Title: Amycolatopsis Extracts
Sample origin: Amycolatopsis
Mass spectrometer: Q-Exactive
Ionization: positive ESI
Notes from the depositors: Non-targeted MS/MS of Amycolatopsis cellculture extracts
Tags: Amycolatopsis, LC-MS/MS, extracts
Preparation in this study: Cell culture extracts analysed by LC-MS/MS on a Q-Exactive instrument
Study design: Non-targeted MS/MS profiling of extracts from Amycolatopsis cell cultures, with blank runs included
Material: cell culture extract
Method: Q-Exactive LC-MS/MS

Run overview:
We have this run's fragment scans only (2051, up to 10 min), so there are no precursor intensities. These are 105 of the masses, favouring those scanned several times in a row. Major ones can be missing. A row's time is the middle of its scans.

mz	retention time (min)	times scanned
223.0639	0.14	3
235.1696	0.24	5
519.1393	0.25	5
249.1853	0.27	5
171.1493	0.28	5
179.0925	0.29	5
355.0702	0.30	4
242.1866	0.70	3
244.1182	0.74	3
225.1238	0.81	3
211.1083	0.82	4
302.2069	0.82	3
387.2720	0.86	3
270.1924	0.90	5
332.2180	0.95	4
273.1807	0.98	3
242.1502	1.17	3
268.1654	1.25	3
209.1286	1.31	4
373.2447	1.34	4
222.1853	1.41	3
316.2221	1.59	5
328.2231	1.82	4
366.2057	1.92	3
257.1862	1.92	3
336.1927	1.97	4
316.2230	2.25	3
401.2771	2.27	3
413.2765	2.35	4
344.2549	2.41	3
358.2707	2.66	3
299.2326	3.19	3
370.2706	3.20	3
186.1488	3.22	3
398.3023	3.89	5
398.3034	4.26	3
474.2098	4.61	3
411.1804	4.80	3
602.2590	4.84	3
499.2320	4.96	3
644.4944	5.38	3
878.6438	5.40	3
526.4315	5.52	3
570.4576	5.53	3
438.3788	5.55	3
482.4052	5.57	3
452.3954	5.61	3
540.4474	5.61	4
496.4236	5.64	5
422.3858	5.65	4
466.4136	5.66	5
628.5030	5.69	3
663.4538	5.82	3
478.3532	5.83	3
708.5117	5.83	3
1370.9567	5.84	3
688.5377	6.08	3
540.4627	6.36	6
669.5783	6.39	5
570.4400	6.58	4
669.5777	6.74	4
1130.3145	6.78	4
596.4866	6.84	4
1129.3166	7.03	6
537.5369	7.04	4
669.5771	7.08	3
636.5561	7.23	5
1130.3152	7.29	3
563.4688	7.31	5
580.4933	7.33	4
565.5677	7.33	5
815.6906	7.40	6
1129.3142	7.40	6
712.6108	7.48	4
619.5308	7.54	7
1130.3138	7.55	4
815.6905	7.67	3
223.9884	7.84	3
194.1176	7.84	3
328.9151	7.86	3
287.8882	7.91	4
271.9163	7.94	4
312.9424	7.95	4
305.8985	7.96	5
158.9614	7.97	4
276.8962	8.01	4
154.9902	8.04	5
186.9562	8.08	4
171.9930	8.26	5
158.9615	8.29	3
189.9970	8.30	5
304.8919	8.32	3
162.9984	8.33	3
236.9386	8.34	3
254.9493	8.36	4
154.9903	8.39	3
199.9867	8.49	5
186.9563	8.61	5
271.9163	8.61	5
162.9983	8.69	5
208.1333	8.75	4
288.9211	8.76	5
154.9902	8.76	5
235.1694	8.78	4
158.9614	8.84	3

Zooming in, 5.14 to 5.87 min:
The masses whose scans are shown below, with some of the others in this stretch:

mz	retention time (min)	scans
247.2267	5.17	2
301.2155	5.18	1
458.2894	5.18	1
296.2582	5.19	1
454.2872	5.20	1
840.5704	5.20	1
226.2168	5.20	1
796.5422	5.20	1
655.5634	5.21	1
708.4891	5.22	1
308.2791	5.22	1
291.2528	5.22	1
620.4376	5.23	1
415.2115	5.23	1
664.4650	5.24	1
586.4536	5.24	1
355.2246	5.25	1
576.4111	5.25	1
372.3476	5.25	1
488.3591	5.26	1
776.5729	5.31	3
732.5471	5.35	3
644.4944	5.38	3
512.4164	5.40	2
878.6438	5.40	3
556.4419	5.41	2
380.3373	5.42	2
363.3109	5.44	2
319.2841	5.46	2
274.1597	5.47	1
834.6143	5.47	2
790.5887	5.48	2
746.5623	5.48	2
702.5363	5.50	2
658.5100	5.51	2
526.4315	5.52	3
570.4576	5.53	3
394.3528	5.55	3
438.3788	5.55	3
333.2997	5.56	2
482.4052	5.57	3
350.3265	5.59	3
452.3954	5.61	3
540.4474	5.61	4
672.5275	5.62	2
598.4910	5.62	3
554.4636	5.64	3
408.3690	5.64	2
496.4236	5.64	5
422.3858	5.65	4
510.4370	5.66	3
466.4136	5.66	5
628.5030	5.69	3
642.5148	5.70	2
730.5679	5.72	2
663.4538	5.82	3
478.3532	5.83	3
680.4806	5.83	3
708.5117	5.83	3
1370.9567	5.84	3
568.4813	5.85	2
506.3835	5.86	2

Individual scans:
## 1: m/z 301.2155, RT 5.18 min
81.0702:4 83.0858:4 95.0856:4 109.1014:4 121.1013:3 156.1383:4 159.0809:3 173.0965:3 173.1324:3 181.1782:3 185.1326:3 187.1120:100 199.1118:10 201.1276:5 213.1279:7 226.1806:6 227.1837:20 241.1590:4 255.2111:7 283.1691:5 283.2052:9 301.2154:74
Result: C20H29O2+; most likely C20H28O2 as [M+H]+. No structure assigned. Class: Prenol lipids.
Peaks: 301.2154 precursor | 283.2052 C20H27O+ (H2O lost) | 255.2111 C19H27+ (CH2O2 lost) | 213.1279 C15H17O+ (C5H12O lost) | 201.1276 C14H17O+ | 199.1118 C14H15O+ | 187.1120 C13H15O+ | 81.0702 C6H9+

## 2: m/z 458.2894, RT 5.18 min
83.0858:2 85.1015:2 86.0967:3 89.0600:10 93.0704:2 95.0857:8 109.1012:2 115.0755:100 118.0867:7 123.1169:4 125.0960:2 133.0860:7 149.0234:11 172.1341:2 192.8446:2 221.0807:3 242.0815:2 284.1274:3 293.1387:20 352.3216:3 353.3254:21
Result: Ion formula probably C27H40NO5+.
Peaks: 293.1387 C16H21O5+ | 149.0234 C8H5O3+ | 118.0867 C5H12NO2+ | 115.0755 C6H11O2+ | 95.0857 C7H11+

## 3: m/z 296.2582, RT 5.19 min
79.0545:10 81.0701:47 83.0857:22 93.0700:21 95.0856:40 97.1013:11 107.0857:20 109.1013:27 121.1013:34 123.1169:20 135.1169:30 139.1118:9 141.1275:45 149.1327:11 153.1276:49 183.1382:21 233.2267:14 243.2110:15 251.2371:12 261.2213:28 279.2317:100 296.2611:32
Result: The ion is C18H34NO2+.
Peaks: 296.2611 precursor | 279.2317 C18H31O2+ (NH3 lost) | 261.2213 C18H29O+ (H2O + NH3 lost) | 251.2371 C17H31O+ (CH3NO lost) | 243.2110 C18H27+ (2 H2O + NH3 lost) | 233.2267 C17H29+ (CH5NO2 lost) | 183.1382 C11H19O2+ | 153.1276 C10H17O+ | 149.1327 C11H17+ | 141.1275 C9H17O+ | 139.1118 C9H15O+ | 135.1169 C10H15+ | 123.1169 C9H15+ | 121.1013 C9H13+ | 109.1013 C8H13+ | 107.0857 C8H11+ | 97.1013 C7H13+ | 95.0856 C7H11+ | 93.0700 C7H9+ | 83.0857 C6H11+ | 81.0701 C6H9+ | 79.0545 C6H7+

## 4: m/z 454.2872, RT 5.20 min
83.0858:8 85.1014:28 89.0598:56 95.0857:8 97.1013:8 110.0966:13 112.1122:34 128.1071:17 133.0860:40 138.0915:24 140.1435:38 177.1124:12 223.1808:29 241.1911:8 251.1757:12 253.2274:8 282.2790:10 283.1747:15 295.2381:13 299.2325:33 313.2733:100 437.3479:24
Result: Small ions: 140.1435 C9H18N+, 138.0915 C8H12NO+, 112.1122 C7H14N+, 110.0966 C7H12N+, 97.1013 C7H13+, 95.0857 C7H11+, 89.0598 C4H9O2+, 85.1014 C6H13+, 83.0858 C6H11+. Often a marker: 89.0598 (polyethylene glycol unit); isomers are possible. Formula: undetermined. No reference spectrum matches.

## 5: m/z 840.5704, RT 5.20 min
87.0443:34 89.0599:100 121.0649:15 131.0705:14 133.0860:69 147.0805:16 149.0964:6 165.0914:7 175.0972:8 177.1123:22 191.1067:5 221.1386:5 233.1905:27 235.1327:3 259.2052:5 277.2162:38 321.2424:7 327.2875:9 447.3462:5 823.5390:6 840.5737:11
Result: C42H82NO15+; most likely C42H78O15 as [M+NH4]+. No structure assigned.
Peaks: 840.5737 precursor | 823.5390 C42H79O15+ (NH3 lost) | 447.3462 C28H47O4+ | 321.2424 C20H33O3+ | 277.2162 C18H29O2+ | 259.2052 C18H27O+ | 233.1905 C16H25O+ | 221.1386 C10H21O5+ | 191.1067 C12H15O2+ | 177.1123 C8H17O4+ | 175.0972 C8H15O4+ | 165.0914 C10H13O2+ | 149.0964 C10H13O+ | 147.0805 C10H11O+ | 133.0860 C6H13O3+ | 131.0705 C6H11O3+ | 121.0649 C8H9O+ | 89.0599 C4H9O2+ | 87.0443 C4H7O2+

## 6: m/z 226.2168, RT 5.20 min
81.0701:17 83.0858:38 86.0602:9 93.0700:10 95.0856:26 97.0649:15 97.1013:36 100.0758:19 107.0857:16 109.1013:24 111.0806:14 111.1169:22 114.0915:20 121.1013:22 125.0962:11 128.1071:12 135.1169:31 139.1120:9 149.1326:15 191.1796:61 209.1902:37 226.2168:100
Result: Ion formula probably C14H28NO+.
Peaks: 226.2168 precursor | 209.1902 C14H25O+ (NH3 lost) | 191.1796 C14H23+ (H2O + NH3 lost) | 149.1326 C11H17+ | 139.1120 C9H15O+ (C5H13N lost) | 128.1071 C7H14NO+ (C7H14 lost) | 125.0962 C8H13O+ | 121.1013 C9H13+ | 114.0915 C6H12NO+ | 111.1169 C8H15+ | 111.0806 C7H11O+ | 109.1013 C8H13+ | 107.0857 C8H11+ | 100.0758 C5H10NO+ | 97.1013 C7H13+ | 97.0649 C6H9O+ | 95.0856 C7H11+ | 93.0700 C7H9+ | 86.0602 C4H8NO+ | 83.0858 C6H11+ | 81.0701 C6H9+

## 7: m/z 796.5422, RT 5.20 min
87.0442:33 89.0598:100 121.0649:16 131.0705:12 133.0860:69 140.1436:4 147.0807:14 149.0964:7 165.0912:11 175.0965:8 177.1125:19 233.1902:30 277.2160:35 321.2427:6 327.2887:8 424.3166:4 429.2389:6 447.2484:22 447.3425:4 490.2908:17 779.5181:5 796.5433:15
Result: The ion is C40H78NO14+. Class: Benzene and substituted derivatives.
Peaks: 796.5433 precursor | 779.5181 C40H75O14+ (NH3 lost) | 447.2484 C21H37NO9+• | 327.2887 C20H39O3+ | 321.2427 C20H33O3+ | 277.2160 C18H29O2+ | 233.1902 C16H25O+ | 177.1125 C8H17O4+ | 175.0965 C8H15O4+ | 165.0912 C10H13O2+ | 149.0964 C10H13O+ | 147.0807 C10H11O+ | 133.0860 C6H13O3+ | 131.0705 C6H11O3+ | 121.0649 C8H9O+ | 89.0598 C4H9O2+ | 87.0442 C4H7O2+

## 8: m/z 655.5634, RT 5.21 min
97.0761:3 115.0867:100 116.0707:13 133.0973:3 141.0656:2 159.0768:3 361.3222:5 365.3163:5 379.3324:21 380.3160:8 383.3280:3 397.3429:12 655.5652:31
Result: C38H75N2O6+; most likely C38H74N2O6 as [M+H]+. No structure assigned. Class: Carboxylic acids and derivatives.
Possible structures for C38H74N2O6 [M+H]+ (probability): CC(C)CCCCCCCCCCCCC(CC(=O)NC(CCCN)C(=O)O)OC(=O)CC(O)CCCCCCCCCC(C)C (in silico), p=9% | CC(C)CCCCCCCCCCCC(O)CC(=O)NC(CCCN)C(=O)OC(CCCCCCCCCCC(C)C)CC(=O)O (in silico), p=3% | not listed, p=88%
Peaks: 655.5652 precursor | 397.3429 C23H45N2O3+ | 380.3160 C23H42NO3+ | 379.3324 C23H43N2O2+ | 365.3163 C22H41N2O2+ | 116.0707 C5H10NO2+ | 115.0867 C5H11N2O+

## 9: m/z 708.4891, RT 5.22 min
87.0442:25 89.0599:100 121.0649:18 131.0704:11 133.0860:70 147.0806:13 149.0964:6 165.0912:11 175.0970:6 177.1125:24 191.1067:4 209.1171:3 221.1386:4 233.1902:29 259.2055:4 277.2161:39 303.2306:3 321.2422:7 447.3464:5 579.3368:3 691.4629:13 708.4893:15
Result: Tentatively Octoxynol-11, CC(C)(C)CC(C)(C)c1ccc(OCCOCCOCCOCCOCCOCCOCCOCCOCCOCCOCCO)cc1 (C36H66O12, [M+NH4]+).
Possible structures for C36H66O12 [M+NH4]+ (probability): Octoxynol-11, CC(C)(C)CC(C)(C)c1ccc(OCCOCCOCCOCCOCCOCCOCCOCCOCCOCCOCCO)cc1, p=58% | CCCCCCCCc1ccc(OCCOCCOCCOCCOCCOCCOCCOCCOCCOCCOCCO)cc1, p=8% | not listed, p=34%
Peaks: 708.4893 precursor | 691.4629 C36H67O12+ (NH3 lost) | 321.2422 C20H33O3+ | 277.2161 C18H29O2+ | 259.2055 C18H27O+ | 233.1902 C16H25O+ | 177.1125 C8H17O4+ | 175.0970 C8H15O4+ | 165.0912 C10H13O2+ | 149.0964 C10H13O+ | 147.0806 C10H11O+ | 133.0860 C6H13O3+ | 131.0704 C6H11O3+ | 121.0649 C8H9O+ | 89.0599 C4H9O2+ | 87.0442 C4H7O2+

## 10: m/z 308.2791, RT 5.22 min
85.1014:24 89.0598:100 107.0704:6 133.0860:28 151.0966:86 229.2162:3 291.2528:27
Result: [M+NH4]+ of C16H34O4; a weak lead is 2-[2-(2-decoxyethoxy)ethoxy]ethanol, CCCCCCCCCCOCCOCCOCCO or something close to it. Class: Organooxygen compounds.
Peaks: 291.2528 C16H35O4+ (NH3 lost) | 151.0966 C6H15O4+ | 107.0704 C4H11O3+ | 85.1014 C6H13+

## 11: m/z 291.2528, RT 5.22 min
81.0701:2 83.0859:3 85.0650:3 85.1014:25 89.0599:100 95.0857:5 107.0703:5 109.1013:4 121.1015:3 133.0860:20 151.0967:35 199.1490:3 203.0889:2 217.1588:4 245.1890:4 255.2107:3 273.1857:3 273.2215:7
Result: Elutes with scan 10, and the two masses fit one molecule, C16H34O4, as [M+NH4]+ there and [M+H]+ here. So this ion is probably C16H35O4+.
Peaks: 151.0967 C6H15O4+ | 109.1013 C8H13+ | 107.0703 C4H11O3+ | 95.0857 C7H11+ | 85.1014 C6H13+

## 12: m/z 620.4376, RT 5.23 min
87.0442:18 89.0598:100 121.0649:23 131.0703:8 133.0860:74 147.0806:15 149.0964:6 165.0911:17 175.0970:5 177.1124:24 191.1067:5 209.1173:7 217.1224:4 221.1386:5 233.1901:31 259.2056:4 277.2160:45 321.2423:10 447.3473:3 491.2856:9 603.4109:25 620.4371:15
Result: Level 3: related to the [M+NH4]+ ion of Nonoxynol-9, CCCCCCCCCc1ccc(OCCOCCOCCOCCOCCOCCOCCOCCOCCO)cc1, with -CH2 (-14.0157 Da). So [M+NH4]+ of C32H58O10. Most simply one CH2 fewer (demethylated form or lower homolog), position undetermined. The formula is firmer than the structure.
Peaks: 620.4371 precursor | 603.4109 C32H59O10+ (NH3 lost) | 491.2856 C24H43O10+ | 321.2423 C20H33O3+ | 277.2160 C18H29O2+ | 259.2056 C18H27O+ | 233.1901 C16H25O+ | 221.1386 C10H21O5+ | 209.1173 C12H17O3+ | 191.1067 C12H15O2+ | 177.1124 C8H17O4+ | 175.0970 C8H15O4+ | 165.0911 C10H13O2+ | 149.0964 C10H13O+ | 147.0806 C10H11O+ | 133.0860 C6H13O3+ | 131.0703 C6H11O3+ | 121.0649 C8H9O+ | 89.0598 C4H9O2+ | 87.0442 C4H7O2+

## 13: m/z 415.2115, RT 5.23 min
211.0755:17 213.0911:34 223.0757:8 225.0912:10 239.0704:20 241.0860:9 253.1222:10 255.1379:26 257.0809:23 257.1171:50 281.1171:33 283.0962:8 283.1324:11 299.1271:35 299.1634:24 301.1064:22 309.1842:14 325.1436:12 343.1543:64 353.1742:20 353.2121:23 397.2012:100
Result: The ion is C24H31O6+.
Peaks: 397.2012 C24H29O5+ (H2O lost) | 353.2121 C23H29O3+ (CH2O3 lost) | 353.1742 C22H25O4+ (C2H6O2 lost) | 343.1543 C20H23O5+ (C4H8O lost) | 325.1436 C20H21O4+ (C4H10O2 lost) | 309.1842 C21H25O2+ | 301.1064 C17H17O5+ | 299.1634 C19H23O3+ | 299.1271 C18H19O4+ | 283.1324 C18H19O3+ | 283.0962 C17H15O4+ | 281.1171 C18H17O3+ | 257.1171 C16H17O3+ | 257.0809 C15H13O4+ | 255.1379 C17H19O2+ | 253.1222 C17H17O2+ | 241.0860 C15H13O3+ | 239.0704 C15H11O3+ | 225.0912 C15H13O2+ | 223.0757 C15H11O2+ | 213.0911 C14H13O2+ | 211.0755 C14H11O2+

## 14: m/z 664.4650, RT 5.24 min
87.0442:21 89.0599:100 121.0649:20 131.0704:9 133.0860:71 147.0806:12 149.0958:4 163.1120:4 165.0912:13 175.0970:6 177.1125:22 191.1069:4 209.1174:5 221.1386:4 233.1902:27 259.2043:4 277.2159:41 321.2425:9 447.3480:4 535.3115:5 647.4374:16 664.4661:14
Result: Level 3: related to the [M+NH4]+ ion of Nonoxynol-9, CCCCCCCCCc1ccc(OCCOCCOCCOCCOCCOCCOCCOCCOCCO)cc1, with +CH2O (+30.0106 Da). Ion C34H66NO11+, neutral C34H62O11. The formula is firmer than the structure.
Peaks: 664.4661 precursor | 647.4374 C34H63O11+ (NH3 lost) | 321.2425 C20H33O3+ | 277.2159 C18H29O2+ | 221.1386 C10H21O5+ | 209.1174 C12H17O3+ | 191.1069 C12H15O2+ | 177.1125 C8H17O4+ | 175.0970 C8H15O4+ | 165.0912 C10H13O2+ | 163.1120 C11H15O+ | 149.0958 C10H13O+ | 147.0806 C10H11O+ | 133.0860 C6H13O3+ | 131.0704 C6H11O3+ | 121.0649 C8H9O+ | 89.0599 C4H9O2+ | 87.0442 C4H7O2+

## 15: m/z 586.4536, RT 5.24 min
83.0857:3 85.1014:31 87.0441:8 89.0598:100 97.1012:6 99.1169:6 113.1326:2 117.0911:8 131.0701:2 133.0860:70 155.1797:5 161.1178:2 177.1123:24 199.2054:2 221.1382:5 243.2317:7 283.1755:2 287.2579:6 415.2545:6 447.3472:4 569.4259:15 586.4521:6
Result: [M+NH4]+ of C29H60O10; a weak lead is CCCCCCCCCCCOCCOCCOCCOCCOCCOCCOCCOCCOCCO or something close to it. Class: Organooxygen compounds.
Peaks: 586.4521 precursor | 569.4259 C29H61O10+ (NH3 lost) | 415.2545 C18H39O10+ | 287.2579 C17H35O3+ | 243.2317 C15H31O2+ | 221.1382 C10H21O5+ | 177.1123 C8H17O4+ | 155.1797 C11H23+ | 133.0860 C6H13O3+ | 117.0911 C6H13O2+ | 99.1169 C7H15+ | 97.1012 C7H13+ | 89.0598 C4H9O2+ | 87.0441 C4H7O2+ | 85.1014 C6H13+

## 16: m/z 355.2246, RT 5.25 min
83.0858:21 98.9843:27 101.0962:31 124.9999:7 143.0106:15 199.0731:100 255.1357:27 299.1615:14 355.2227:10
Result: C16H36O6P+; most likely C16H35O6P as [M+H]+. No structure assigned. Class: Organic phosphoric acids and derivatives.
Possible structures for C16H35O6P [M+H]+ (probability): CCCCOCCOP(=O)(OCCCC)OCCOCCCC (in silico), p=22% | not listed, p=78%
Peaks: 355.2227 precursor | 299.1615 C12H28O6P+ (C4H8 lost) | 255.1357 C10H24O5P+ | 199.0731 C6H16O5P+ | 143.0106 C2H8O5P+ | 124.9999 C2H6O4P+ | 101.0962 C6H13O+ | 98.9843 H4O4P+ | 83.0858 C6H11+

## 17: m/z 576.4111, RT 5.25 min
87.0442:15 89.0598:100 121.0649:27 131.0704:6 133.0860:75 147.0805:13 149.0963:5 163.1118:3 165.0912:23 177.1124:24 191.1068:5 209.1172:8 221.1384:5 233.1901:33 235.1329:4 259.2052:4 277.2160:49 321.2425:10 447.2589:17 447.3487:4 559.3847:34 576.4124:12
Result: Tentatively Anapoe-X-114, CC(C)(C)CC(C)(C)c1ccc(OCCOCCOCCOCCOCCOCCOCCOCCO)cc1 (C30H54O9, [M+NH4]+).
Possible structures for C30H54O9 [M+NH4]+ (probability): Anapoe-X-114, CC(C)(C)CC(C)(C)c1ccc(OCCOCCOCCOCCOCCOCCOCCOCCO)cc1, p=53% | CCCCCCCCc1ccc(OCCOCCOCCOCCOCCOCCOCCOCCO)cc1, p=11% | not listed, p=36%
Peaks: 576.4124 precursor | 559.3847 C30H55O9+ (NH3 lost) | 447.2589 C22H39O9+ | 277.2160 C18H29O2+ | 259.2052 C18H27O+ | 233.1901 C16H25O+ | 221.1384 C10H21O5+ | 209.1172 C12H17O3+ | 191.1068 C12H15O2+ | 177.1124 C8H17O4+ | 165.0912 C10H13O2+ | 149.0963 C10H13O+ | 147.0805 C10H11O+ | 133.0860 C6H13O3+ | 131.0704 C6H11O3+ | 121.0649 C8H9O+ | 89.0598 C4H9O2+ | 87.0442 C4H7O2+

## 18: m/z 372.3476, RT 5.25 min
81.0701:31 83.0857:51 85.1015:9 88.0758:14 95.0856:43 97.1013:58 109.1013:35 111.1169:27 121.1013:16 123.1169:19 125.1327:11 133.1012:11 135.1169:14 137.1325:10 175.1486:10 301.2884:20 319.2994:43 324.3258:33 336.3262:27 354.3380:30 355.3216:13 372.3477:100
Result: The ion is C22H46NO3+.
Peaks: 372.3477 precursor | 355.3216 C22H43O3+ (NH3 lost) | 354.3380 C22H44NO2+ (H2O lost) | 336.3262 C22H42NO+ (2 H2O lost) | 324.3258 C21H42NO+ (CH4O2 lost) | 319.2994 C22H39O+ (2 H2O + NH3 lost) | 301.2884 C22H37+ | 175.1486 C13H19+ | 137.1325 C10H17+ | 135.1169 C10H15+ | 133.1012 C10H13+ | 125.1327 C9H17+ | 123.1169 C9H15+ | 121.1013 C9H13+ | 111.1169 C8H15+ | 109.1013 C8H13+ | 97.1013 C7H13+ | 95.0856 C7H11+ | 88.0758 C4H10NO+ | 85.1015 C6H13+ | 83.0857 C6H11+ | 81.0701 C6H9+

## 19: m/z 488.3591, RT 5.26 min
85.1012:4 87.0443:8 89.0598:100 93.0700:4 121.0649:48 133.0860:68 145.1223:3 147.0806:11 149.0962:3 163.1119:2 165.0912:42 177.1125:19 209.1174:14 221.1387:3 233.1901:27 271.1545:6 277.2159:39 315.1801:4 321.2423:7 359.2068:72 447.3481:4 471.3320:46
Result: Likely CC(C)(C)CC(C)(C)c1ccc(OCCOCCOCCOCCOCCOCCO)cc1 (C26H46O7, [M+NH4]+). Class: Benzene and substituted derivatives.
Possible structures for C26H46O7 [M+NH4]+ (probability): CC(C)(C)CC(C)(C)c1ccc(OCCOCCOCCOCCOCCOCCO)cc1, p=78% | not listed, p=22%
Peaks: 471.3320 C26H47O7+ (NH3 lost) | 359.2068 C18H31O7+ (piece *c1ccc(OCCOCCOCCOCCOCCOCCO)cc1) | 315.1801 C16H27O6+ | 271.1545 C14H23O5+ | 233.1901 C16H25O+ (piece *CCOc1ccc(C(C)(C)CC(C)(C)C)cc1) | 209.1174 C12H17O3+ | 165.0912 C10H13O2+ | 147.0806 C10H11O+ | 121.0649 C8H9O+ | 93.0700 C7H9+ | 87.0443 C4H7O2+

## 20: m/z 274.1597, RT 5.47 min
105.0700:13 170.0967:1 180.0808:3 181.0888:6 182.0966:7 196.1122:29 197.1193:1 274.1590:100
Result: Tentatively N-phenyl-2-(1-phenylethyl)aniline, CC(c1ccccc1)c1ccccc1Nc1ccccc1 (C20H19N, [M+H]+). Class: Benzene and substituted derivatives.
Possible structures for C20H19N [M+H]+ (probability): N-phenyl-2-(1-phenylethyl)aniline, CC(c1ccccc1)c1ccccc1Nc1ccccc1, p=67% | not listed, p=33%
Peaks: 274.1590 precursor | 196.1122 C14H14N+ (C6H6 lost) | 182.0966 C13H12N+ (C7H8 lost) | 181.0888 C13H11N+• | 180.0808 C13H10N+ (C7H10 lost) | 105.0700 C8H9+

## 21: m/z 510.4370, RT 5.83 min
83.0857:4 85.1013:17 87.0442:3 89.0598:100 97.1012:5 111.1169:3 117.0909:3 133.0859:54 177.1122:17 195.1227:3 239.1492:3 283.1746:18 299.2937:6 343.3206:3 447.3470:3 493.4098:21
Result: [M+NH4]+ of C27H56O7; a weak lead is CCCCCCCCCCCCCCCOCCOCCOCCOCCOCCOCCO or something close to it. Class: Organooxygen compounds.
Peaks: 493.4098 C27H57O7+ (NH3 lost) | 283.1746 C12H27O7+ | 97.1012 C7H13+ | 85.1013 C6H13+

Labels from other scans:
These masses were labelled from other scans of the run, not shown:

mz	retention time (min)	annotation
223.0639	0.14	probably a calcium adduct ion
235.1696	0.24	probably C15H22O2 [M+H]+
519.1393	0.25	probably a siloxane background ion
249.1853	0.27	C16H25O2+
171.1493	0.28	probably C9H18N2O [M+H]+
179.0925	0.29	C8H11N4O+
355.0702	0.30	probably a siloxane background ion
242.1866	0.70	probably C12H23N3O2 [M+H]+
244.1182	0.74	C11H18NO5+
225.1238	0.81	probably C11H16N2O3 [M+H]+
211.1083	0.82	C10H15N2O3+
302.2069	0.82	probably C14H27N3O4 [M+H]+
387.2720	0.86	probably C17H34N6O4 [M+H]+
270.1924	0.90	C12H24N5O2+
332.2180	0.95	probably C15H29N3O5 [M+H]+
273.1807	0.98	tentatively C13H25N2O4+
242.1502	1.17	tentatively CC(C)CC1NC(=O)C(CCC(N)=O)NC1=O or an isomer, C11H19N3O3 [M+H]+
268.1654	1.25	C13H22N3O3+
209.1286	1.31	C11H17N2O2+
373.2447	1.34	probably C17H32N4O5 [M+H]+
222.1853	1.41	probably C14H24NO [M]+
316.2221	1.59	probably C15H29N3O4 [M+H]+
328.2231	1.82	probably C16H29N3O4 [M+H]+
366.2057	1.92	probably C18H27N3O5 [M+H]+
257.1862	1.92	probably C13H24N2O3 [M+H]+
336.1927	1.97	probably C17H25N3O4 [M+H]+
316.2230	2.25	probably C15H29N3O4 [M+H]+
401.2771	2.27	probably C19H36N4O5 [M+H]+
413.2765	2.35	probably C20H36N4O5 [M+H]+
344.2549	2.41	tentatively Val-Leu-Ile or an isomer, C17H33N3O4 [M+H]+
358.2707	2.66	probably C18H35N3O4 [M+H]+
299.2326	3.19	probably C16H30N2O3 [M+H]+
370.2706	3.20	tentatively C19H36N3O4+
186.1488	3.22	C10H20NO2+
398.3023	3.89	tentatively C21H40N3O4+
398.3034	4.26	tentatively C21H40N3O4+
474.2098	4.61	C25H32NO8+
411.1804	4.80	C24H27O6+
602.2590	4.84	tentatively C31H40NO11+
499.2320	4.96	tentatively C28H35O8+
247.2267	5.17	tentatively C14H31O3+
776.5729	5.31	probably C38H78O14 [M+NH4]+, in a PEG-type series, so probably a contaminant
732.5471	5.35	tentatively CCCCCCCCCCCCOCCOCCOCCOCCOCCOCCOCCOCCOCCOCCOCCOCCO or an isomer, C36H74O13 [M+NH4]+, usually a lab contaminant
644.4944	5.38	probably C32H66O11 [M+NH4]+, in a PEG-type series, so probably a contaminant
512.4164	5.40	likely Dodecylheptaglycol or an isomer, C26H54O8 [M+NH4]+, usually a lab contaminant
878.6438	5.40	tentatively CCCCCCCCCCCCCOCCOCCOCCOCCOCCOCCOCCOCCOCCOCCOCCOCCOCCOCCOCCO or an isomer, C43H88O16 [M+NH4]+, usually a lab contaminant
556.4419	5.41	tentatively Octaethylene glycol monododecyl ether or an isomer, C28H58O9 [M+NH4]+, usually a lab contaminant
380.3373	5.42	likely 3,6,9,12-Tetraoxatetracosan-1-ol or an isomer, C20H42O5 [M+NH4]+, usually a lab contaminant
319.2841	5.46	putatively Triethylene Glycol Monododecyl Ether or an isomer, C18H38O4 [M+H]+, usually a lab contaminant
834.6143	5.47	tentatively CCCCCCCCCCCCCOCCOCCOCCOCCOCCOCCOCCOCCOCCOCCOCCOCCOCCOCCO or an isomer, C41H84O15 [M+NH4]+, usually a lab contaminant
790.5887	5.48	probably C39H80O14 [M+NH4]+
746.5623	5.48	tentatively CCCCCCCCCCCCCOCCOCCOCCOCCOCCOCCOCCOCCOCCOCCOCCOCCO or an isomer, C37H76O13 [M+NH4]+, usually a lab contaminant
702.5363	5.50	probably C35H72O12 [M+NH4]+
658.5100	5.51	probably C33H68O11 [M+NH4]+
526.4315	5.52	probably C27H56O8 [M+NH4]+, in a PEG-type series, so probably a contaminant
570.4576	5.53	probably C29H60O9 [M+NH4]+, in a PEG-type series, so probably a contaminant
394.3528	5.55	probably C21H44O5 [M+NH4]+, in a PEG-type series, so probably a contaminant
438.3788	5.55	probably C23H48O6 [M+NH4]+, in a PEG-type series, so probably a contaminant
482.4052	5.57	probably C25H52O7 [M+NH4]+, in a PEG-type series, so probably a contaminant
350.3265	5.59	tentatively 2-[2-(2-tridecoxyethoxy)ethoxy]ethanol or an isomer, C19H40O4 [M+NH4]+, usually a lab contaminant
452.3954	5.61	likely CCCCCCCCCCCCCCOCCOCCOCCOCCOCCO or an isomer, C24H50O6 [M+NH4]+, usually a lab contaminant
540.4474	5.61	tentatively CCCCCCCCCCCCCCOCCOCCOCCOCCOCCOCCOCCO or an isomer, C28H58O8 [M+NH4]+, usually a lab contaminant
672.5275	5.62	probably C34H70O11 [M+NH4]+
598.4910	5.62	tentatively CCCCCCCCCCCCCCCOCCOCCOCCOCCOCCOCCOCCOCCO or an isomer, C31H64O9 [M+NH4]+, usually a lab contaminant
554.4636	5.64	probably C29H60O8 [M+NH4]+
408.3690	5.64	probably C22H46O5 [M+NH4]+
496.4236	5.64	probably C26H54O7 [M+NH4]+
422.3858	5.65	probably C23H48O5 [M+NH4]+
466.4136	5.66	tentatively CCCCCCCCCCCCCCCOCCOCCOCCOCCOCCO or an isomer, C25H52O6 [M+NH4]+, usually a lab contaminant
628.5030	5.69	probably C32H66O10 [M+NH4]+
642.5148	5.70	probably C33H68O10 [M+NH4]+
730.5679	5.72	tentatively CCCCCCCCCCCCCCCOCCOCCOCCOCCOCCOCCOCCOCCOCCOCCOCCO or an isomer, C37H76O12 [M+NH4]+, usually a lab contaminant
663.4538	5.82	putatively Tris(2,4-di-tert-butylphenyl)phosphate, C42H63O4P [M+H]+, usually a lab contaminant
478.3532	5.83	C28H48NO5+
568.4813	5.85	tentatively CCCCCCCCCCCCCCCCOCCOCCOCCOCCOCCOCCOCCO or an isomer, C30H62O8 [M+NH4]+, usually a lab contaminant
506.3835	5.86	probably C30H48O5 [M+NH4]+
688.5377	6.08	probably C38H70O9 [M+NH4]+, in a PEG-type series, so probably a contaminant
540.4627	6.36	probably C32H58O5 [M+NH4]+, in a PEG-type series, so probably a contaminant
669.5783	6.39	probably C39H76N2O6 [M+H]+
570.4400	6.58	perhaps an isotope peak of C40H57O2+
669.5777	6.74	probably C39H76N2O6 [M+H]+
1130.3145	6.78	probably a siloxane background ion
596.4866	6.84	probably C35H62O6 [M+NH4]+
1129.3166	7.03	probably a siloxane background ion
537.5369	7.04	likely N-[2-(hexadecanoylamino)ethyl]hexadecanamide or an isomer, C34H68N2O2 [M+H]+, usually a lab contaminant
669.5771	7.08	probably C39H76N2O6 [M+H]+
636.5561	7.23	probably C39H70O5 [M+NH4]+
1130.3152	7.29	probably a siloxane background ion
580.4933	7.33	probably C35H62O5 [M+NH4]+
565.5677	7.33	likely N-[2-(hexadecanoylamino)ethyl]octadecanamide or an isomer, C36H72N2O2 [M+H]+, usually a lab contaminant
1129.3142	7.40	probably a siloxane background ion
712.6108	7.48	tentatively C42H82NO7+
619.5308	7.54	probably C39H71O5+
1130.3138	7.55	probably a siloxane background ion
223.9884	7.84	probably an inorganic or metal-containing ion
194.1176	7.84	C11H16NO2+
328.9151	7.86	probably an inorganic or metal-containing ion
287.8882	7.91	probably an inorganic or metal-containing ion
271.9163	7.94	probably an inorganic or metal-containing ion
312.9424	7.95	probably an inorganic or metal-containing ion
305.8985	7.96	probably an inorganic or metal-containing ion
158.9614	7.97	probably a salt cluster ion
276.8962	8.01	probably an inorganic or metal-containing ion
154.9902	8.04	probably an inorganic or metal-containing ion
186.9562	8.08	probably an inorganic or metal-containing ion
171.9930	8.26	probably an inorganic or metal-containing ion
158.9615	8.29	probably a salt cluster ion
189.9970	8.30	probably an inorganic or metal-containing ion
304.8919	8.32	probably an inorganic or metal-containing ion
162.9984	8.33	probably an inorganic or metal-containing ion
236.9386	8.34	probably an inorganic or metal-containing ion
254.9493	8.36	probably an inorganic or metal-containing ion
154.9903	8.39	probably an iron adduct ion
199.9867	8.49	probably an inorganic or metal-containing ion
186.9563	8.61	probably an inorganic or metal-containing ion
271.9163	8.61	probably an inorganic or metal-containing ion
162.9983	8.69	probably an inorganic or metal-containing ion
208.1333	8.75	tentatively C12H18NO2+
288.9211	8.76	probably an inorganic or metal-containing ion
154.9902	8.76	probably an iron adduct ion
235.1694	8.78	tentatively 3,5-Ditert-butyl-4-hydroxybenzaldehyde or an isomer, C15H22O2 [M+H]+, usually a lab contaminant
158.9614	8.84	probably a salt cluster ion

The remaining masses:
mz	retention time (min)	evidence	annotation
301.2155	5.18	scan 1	probably C20H28O2 [M+H]+
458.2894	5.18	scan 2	tentatively C27H40NO5+
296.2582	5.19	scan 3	C18H34NO2+
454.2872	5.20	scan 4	unlabelled
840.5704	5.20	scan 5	probably C42H78O15 [M+NH4]+
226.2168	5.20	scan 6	tentatively C14H28NO+
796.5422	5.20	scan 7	C40H78NO14+
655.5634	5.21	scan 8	probably C38H74N2O6 [M+H]+
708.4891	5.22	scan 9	tentatively Octoxynol-11, C36H66O12 [M+NH4]+, usually a lab contaminant
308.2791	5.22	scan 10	tentatively 2-[2-(2-decoxyethoxy)ethoxy]ethanol or an isomer, C16H34O4 [M+NH4]+, usually a lab contaminant
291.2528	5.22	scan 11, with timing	probably [M+H]+ of the molecule that gives 308.2791 (tentatively 2-[2-(2-decoxyethoxy)ethoxy]ethanol or an isomer), usually a lab contaminant
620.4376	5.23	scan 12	probably C32H58O10 [M+NH4]+, in a PEG-type series, so probably a contaminant
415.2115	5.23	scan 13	C24H31O6+
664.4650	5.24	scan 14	probably C34H62O11 [M+NH4]+, in a PEG-type series, so probably a contaminant
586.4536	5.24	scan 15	tentatively CCCCCCCCCCCOCCOCCOCCOCCOCCOCCOCCOCCOCCO or an isomer, C29H60O10 [M+NH4]+, usually a lab contaminant
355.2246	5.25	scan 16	probably C16H35O6P [M+H]+
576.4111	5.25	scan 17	tentatively Anapoe-X-114, C30H54O9 [M+NH4]+, usually a lab contaminant
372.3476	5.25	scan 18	C22H46NO3+
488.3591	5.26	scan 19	likely CC(C)(C)CC(C)(C)c1ccc(OCCOCCOCCOCCOCCOCCO)cc1, C26H46O7 [M+NH4]+, usually a lab contaminant
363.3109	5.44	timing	probably [M+H]+ of the molecule that gives 380.3373 (likely 3,6,9,12-Tetraoxatetracosan-1-ol or an isomer), usually a lab contaminant
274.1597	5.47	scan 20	tentatively N-phenyl-2-(1-phenylethyl)aniline, C20H19N [M+H]+, usually a lab contaminant
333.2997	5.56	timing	probably [M+H]+ of the molecule that gives 350.3265 (tentatively 2-[2-(2-tridecoxyethoxy)ethoxy]ethanol or an isomer), usually a lab contaminant
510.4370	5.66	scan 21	tentatively CCCCCCCCCCCCCCCOCCOCCOCCOCCOCCOCCO or an isomer, C27H56O7 [M+NH4]+, usually a lab contaminant
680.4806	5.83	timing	probably [M+NH4]+ of the molecule that gives 663.4538 (putatively Tris(2,4-di-tert-butylphenyl)phosphate), usually a lab contaminant
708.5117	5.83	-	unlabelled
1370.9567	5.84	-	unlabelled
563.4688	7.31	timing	probably [M+H]+ of the molecule that gives 580.4933 (C35H62O5)
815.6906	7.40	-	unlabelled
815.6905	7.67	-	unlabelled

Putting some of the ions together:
- At 5.22 min, 2 masses probably come from one molecule, tentatively 2-[2-(2-decoxyethoxy)ethoxy]ethanol or an isomer (C16H34O4), usually a lab contaminant: 308.2791 [M+NH4]+ and 291.2528 [M+H]+.
- At 5.42 min, 2 masses probably come from one molecule, likely 3,6,9,12-Tetraoxatetracosan-1-ol or an isomer (C20H42O5), usually a lab contaminant: 380.3373 [M+NH4]+ and 363.3109 [M+H]+.
- At 5.59 min, 2 masses probably come from one molecule, tentatively 2-[2-(2-tridecoxyethoxy)ethoxy]ethanol or an isomer (C19H40O4), usually a lab contaminant: 350.3265 [M+NH4]+ and 333.2997 [M+H]+.
- At 5.82 min, 2 masses probably come from one molecule, putatively Tris(2,4-di-tert-butylphenyl)phosphate (C42H63O4P), usually a lab contaminant: 663.4538 [M+H]+ and 680.4806 [M+NH4]+.
- At 7.33 min, 2 masses probably come from one molecule, C35H62O5: 580.4933 [M+NH4]+ and 563.4688 [M+H]+.